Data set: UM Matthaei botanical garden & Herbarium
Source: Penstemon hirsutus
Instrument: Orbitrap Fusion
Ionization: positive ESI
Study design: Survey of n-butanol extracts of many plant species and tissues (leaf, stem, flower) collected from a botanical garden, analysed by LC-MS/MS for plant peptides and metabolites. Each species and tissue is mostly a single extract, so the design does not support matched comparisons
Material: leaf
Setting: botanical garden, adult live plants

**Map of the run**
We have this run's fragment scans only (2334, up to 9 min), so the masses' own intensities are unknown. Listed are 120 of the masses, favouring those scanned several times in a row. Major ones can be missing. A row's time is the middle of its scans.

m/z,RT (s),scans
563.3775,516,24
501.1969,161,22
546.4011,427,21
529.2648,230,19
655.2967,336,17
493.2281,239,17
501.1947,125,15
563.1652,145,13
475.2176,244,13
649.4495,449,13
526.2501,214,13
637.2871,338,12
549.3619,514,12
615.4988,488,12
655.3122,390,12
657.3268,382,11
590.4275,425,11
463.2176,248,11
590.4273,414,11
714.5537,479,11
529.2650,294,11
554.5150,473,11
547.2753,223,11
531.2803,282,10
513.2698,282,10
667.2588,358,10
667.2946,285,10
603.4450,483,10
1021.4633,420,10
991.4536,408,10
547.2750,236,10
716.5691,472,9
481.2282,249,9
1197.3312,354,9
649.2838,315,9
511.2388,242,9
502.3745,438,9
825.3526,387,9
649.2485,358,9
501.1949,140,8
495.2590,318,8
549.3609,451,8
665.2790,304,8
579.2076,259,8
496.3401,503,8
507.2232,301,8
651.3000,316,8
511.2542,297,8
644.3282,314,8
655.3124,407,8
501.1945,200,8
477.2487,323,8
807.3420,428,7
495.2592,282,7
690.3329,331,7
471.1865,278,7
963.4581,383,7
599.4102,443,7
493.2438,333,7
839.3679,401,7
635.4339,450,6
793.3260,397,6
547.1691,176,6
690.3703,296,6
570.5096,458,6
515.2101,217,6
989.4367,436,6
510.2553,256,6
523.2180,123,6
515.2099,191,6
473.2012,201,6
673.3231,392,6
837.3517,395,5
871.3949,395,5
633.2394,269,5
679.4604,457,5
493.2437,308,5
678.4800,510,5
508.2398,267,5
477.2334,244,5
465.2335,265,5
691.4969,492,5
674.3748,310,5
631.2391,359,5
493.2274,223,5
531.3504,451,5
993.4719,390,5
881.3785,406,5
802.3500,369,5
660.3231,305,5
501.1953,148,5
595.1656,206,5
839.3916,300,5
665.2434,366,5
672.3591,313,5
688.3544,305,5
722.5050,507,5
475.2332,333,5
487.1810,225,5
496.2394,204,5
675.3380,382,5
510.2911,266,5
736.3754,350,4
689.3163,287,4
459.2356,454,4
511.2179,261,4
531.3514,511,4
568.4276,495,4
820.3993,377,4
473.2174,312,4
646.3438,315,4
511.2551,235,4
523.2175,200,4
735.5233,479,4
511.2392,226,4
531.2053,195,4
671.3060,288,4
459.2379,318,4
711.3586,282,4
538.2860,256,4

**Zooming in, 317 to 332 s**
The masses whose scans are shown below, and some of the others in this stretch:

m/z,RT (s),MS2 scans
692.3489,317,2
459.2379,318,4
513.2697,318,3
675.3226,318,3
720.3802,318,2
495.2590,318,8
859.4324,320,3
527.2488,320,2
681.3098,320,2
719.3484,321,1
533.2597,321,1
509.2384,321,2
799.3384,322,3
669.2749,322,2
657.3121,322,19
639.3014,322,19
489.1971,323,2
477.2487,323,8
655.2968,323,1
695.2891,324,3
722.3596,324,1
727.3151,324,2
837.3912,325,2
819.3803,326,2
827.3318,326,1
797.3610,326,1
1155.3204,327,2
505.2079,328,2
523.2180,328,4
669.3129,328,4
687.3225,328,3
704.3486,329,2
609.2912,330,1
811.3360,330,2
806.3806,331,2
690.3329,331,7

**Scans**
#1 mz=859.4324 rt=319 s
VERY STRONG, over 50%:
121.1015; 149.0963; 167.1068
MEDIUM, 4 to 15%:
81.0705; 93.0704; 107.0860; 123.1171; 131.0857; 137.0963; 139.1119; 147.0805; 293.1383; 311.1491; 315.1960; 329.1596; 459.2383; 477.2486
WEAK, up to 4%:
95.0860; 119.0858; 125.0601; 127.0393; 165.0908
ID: Composition C42H67O18+; not identified further. Another ion of the same compound would help confirm this.

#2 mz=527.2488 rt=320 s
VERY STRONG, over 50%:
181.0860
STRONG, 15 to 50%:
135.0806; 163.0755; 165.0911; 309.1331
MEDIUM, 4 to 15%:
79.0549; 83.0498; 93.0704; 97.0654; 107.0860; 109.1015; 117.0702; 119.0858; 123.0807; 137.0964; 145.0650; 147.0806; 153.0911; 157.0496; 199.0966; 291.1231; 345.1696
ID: C26H39O11+; most likely C26H38O11 as [M+H]+. No structure assigned. Likely class: Prenol lipids.

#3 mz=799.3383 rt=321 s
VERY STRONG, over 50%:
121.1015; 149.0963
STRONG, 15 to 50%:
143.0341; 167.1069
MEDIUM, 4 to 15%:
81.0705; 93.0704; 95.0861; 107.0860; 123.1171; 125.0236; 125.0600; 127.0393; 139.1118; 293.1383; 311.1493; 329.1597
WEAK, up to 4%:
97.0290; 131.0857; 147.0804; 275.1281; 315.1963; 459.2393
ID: Fragments with one fitting formula: 125.0236 C6H5O3+, 123.1171 C9H15+, 107.0860 C8H11+, 93.0704 C7H9+, 81.0705 C6H9+.

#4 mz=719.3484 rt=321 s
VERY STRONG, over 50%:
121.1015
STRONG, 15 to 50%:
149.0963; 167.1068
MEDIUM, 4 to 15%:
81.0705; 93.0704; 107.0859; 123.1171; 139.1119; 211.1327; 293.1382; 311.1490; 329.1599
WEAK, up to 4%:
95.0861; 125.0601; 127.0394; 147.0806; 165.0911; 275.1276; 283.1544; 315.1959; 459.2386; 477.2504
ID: Fragments with one fitting formula: 123.1171 C9H15+, 107.0859 C8H11+. Candidate ion formulas, none certain: C34H55O16+ 0.80. If right, neutral C34H54O16, [M+H]+.

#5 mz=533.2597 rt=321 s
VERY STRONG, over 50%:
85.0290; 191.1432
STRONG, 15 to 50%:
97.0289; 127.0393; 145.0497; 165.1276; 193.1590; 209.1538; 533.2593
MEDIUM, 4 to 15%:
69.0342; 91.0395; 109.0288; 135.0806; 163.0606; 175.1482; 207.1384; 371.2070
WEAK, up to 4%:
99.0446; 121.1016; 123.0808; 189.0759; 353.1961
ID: Composition C25H41O12+; not identified further.

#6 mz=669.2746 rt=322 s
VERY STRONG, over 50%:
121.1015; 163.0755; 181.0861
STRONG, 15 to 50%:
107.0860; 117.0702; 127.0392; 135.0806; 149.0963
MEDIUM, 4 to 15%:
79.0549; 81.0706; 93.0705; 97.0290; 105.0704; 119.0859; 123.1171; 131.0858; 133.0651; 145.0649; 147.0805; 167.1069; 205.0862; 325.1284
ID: Assigned ions: 181.0861 C10H13O3+, 133.0651 C9H9O+, 127.0392 C6H7O3+, 117.0702 C9H9+, 107.0860 C8H11+, 93.0705 C7H9+. Composition C32H45O15+; not identified further.

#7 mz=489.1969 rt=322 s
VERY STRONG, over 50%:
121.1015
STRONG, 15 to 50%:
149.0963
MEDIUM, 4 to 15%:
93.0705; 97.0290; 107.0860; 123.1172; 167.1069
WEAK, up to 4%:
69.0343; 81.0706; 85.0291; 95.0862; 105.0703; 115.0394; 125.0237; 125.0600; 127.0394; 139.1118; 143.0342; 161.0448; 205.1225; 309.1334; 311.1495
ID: Peaks explained: 97.0290 C5H5O2+, 93.0705 C7H9+. Composition C22H33O12+; not identified further.

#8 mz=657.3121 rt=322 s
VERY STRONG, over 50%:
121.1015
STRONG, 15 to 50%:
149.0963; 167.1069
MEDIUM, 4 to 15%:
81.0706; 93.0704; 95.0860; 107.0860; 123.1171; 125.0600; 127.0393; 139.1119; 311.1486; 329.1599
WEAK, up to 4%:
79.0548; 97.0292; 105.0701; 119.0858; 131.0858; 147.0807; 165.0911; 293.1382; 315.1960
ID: Peaks explained: 123.1171 C9H15+, 107.0860 C8H11+. Composition C32H49O14+; not identified further.

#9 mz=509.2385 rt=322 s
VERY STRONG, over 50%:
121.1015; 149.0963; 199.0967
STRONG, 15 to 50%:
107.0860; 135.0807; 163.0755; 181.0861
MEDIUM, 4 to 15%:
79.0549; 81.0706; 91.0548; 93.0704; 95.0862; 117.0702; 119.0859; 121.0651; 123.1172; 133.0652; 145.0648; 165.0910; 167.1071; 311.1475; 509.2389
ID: Assigned ions: 199.0967 C10H15O4+, 181.0861 C10H13O3+, 107.0860 C8H11+, 93.0704 C7H9+. Composition C26H37O10+; not identified further.

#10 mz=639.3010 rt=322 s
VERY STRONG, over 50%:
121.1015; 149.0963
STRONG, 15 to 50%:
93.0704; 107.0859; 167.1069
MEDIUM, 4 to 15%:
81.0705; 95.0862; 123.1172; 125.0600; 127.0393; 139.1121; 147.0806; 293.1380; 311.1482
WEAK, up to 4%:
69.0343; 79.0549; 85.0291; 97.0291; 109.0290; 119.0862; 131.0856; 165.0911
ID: Composition C32H47O13+; not identified further.

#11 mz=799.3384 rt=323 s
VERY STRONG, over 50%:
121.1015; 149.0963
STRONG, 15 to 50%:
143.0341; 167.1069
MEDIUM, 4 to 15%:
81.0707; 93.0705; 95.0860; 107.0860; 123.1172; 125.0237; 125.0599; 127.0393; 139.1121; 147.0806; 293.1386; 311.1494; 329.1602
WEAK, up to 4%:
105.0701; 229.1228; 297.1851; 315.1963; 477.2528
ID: Fragments with one fitting formula: 125.0237 C6H5O3+, 123.1172 C9H15+, 107.0860 C8H11+, 93.0705 C7H9+, 81.0707 C6H9+.

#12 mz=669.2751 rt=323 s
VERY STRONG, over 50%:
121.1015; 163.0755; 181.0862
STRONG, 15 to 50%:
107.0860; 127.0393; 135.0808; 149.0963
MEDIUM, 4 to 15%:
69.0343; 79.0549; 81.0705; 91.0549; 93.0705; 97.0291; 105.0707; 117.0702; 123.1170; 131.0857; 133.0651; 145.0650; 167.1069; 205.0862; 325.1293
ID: Assigned ions: 181.0862 C10H13O3+, 127.0393 C6H7O3+, 117.0702 C9H9+, 107.0860 C8H11+. Composition C32H45O15+; not identified further.

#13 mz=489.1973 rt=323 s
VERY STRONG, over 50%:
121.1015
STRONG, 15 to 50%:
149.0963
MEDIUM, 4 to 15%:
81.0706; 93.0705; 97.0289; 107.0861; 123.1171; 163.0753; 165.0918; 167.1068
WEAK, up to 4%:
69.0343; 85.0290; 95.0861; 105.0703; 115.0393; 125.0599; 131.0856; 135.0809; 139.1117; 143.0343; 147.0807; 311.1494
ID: Fragments: 123.1171 C9H15+, 107.0861 C8H11+, 97.0289 C5H5O2+, 93.0705 C7H9+. Composition C22H33O12+; not identified further.

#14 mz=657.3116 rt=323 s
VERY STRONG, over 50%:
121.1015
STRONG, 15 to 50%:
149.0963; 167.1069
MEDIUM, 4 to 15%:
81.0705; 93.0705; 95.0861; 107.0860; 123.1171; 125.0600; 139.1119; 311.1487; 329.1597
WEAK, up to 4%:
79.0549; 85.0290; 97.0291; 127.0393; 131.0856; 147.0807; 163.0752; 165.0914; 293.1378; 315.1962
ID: Peaks explained: 125.0600 C7H9O2+, 123.1171 C9H15+, 107.0860 C8H11+, 95.0861 C7H11+, 93.0705 C7H9+, 81.0705 C6H9+. Composition C32H49O14+; not identified further.

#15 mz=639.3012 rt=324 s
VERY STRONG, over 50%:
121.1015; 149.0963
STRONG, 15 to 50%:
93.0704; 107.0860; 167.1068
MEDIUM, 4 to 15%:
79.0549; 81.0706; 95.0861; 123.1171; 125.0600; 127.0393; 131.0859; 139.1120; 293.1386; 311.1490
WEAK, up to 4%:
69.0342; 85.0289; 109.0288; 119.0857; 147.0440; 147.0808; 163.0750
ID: Composition C32H47O13+; not identified further.

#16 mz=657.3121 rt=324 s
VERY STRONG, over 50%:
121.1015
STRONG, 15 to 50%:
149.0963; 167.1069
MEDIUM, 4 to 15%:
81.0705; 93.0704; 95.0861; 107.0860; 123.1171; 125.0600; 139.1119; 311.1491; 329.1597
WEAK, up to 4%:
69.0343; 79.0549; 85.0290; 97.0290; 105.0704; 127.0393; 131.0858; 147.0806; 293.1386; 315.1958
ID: Composition C32H49O14+; not identified further.

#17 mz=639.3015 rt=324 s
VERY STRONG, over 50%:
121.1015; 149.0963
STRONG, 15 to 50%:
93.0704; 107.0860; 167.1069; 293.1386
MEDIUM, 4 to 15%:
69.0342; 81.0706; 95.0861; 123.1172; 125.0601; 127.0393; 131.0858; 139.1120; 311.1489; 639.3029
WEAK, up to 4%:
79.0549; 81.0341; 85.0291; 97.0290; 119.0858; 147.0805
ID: Peaks explained: 293.1386 C16H21O5+, 123.1172 C9H15+, 107.0860 C8H11+, 93.0704 C7H9+. Composition C32H47O13+; not identified further.

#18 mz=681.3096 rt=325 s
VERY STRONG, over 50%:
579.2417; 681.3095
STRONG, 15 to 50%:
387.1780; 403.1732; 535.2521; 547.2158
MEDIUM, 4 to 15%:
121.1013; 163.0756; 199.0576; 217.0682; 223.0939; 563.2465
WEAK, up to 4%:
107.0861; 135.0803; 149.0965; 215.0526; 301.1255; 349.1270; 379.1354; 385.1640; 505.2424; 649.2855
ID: Mass differences fit C6H10O4 to 535.2521. Assigned product ions: 547.2158 C26H36NaO11+, 403.1732 C20H28NaO7+. Best ion formula, uncertain: C32H50NaO14+.

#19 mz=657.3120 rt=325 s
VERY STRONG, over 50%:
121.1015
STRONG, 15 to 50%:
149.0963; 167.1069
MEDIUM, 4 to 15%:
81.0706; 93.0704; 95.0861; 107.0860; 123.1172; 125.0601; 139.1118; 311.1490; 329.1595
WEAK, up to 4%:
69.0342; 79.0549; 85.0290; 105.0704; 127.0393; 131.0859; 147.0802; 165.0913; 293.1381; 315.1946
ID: Fragment formulas: 125.0601 C7H9O2+, 123.1172 C9H15+, 107.0860 C8H11+, 95.0861 C7H11+, 93.0704 C7H9+, 81.0706 C6H9+. Composition C32H49O14+; not identified further.

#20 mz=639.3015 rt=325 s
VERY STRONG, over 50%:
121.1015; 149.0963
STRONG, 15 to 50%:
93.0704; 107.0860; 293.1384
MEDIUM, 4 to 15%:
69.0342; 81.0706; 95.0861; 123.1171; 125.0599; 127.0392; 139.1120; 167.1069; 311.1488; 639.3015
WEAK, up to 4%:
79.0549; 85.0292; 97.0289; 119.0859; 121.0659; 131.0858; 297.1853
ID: Assigned ions: 293.1384 C16H21O5+, 107.0860 C8H11+, 93.0704 C7H9+. Composition C32H47O13+; not identified further.

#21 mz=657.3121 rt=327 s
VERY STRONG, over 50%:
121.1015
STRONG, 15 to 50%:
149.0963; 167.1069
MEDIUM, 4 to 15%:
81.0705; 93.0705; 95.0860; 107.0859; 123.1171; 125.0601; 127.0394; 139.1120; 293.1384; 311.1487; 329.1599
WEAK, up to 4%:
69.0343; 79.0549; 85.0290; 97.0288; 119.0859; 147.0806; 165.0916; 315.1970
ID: Assigned product ions: 123.1171 C9H15+, 93.0705 C7H9+. Composition C32H49O14+; not identified further.

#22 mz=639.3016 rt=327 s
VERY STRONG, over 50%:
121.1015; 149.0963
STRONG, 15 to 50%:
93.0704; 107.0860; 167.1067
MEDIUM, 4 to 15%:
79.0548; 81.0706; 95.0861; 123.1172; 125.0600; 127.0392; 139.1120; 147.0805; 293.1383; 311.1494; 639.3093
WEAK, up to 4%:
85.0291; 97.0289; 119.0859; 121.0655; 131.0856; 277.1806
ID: Composition C32H47O13+; not identified further.

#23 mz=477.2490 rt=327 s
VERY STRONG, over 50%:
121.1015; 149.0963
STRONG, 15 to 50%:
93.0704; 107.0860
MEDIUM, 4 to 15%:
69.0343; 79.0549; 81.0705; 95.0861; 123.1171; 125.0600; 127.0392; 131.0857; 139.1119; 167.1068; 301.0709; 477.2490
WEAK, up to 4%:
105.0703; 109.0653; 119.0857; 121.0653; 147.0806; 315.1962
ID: Tentatively Cuniloside, CC(C)(O)C1CC=C(C(=O)OCC2OC(OC(=O)C3=CCC(C(C)(C)O)CC3)C(O)C(O)C2O)CC1 or a related isomer (C26H40O10, [M+H-2H2O]+).

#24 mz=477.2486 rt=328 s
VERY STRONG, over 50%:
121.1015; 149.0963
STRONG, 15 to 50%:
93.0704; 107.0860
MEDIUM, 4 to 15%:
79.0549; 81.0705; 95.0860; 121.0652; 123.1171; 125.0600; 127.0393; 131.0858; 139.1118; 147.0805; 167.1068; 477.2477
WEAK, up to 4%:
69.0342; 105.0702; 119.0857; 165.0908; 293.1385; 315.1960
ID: Tentatively Cuniloside, CC(C)(O)C1CC=C(C(=O)OCC2OC(OC(=O)C3=CCC(C(C)(C)O)CC3)C(O)C(O)C2O)CC1 or a related isomer (C26H40O10, [M+H-2H2O]+).

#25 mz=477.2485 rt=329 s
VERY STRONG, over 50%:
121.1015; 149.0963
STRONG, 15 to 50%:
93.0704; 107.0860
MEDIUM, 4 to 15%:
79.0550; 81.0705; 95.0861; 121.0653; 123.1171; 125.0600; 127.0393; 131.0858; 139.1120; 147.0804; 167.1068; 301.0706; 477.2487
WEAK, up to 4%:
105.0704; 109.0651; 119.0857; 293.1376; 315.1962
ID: Assigned product ions: 123.1171 C9H15+, 107.0860 C8H11+, 93.0704 C7H9+. Tentatively Cuniloside, CC(C)(O)C1CC=C(C(=O)OCC2OC(OC(=O)C3=CCC(C(C)(C)O)CC3)C(O)C(O)C2O)CC1 or a related isomer (C26H40O10, [M+H-2H2O]+).

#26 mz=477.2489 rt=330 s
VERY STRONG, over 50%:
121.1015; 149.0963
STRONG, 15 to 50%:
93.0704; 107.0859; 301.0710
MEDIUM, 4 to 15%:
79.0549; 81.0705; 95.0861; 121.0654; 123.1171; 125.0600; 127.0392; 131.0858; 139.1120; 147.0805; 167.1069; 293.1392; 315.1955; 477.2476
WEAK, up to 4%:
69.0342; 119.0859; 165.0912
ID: Assigned ions: 107.0859 C8H11+, 93.0704 C7H9+. Tentatively Cuniloside, CC(C)(O)C1CC=C(C(=O)OCC2OC(OC(=O)C3=CCC(C(C)(C)O)CC3)C(O)C(O)C2O)CC1 or a related isomer (C26H40O10, [M+H-2H2O]+).

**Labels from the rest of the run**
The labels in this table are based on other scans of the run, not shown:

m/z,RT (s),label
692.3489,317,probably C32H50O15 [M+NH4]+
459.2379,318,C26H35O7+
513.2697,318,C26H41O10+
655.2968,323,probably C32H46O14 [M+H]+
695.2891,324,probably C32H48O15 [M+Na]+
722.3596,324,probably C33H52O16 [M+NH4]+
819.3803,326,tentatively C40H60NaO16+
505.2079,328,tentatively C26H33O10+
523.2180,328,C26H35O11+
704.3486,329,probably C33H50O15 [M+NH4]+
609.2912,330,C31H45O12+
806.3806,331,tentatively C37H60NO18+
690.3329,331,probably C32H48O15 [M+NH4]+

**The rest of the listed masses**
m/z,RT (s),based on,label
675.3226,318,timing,probably [M+H]+ of the molecule that gives 692.3489 (C32H50O15)
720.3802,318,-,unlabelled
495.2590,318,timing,probably [M+H-H2O]+ of the molecule that gives 477.2487 (tentatively Cuniloside or an isomer)
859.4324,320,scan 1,probably C42H67O18+
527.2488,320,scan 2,probably C26H38O11 [M+H]+
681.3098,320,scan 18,tentatively C32H50NaO14+
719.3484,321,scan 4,unlabelled
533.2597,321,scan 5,C25H41O12+
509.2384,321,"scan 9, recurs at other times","C26H37O10+ (perhaps background, or a peak's tail)"
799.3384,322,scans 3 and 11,unlabelled
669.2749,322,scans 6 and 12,C32H45O15+
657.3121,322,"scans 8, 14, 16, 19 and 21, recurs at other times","C32H49O14+ (perhaps background, or a peak's tail)"
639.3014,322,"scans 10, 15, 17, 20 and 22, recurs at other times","C32H47O13+ (perhaps background, or a peak's tail)"
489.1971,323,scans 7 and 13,C22H33O12+
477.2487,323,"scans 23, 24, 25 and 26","tentatively Cuniloside or an isomer, C26H40O10 [M+H-2H2O]+"
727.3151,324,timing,probably [M+Na]+ of the molecule that gives 722.3596 (C33H52O16)
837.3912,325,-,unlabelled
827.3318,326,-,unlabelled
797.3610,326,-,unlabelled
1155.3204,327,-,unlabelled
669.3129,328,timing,probably [M+H-H2O]+ of the molecule that gives 704.3486 (C33H50O15)
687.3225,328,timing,probably [M+H]+ of the molecule that gives 704.3486 (C33H50O15)
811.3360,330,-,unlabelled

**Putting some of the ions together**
- At 317 s, 2 masses probably come from one molecule, C32H50O15: 692.3489 [M+NH4]+ and 675.3226 [M+H]+.
- At 323 s, 2 masses probably come from one molecule, tentatively Cuniloside or an isomer (C26H40O10): 477.2487 [M+H-2H2O]+ and 495.2590 [M+H-H2O]+.
- At 324 s, 2 masses probably come from one molecule, C33H52O16: 722.3596 [M+NH4]+ and 727.3151 [M+Na]+.
- At 329 s, 3 masses probably come from one molecule, C33H50O15: 704.3486 [M+NH4]+, 687.3225 [M+H]+ and 669.3129 [M+H-H2O]+.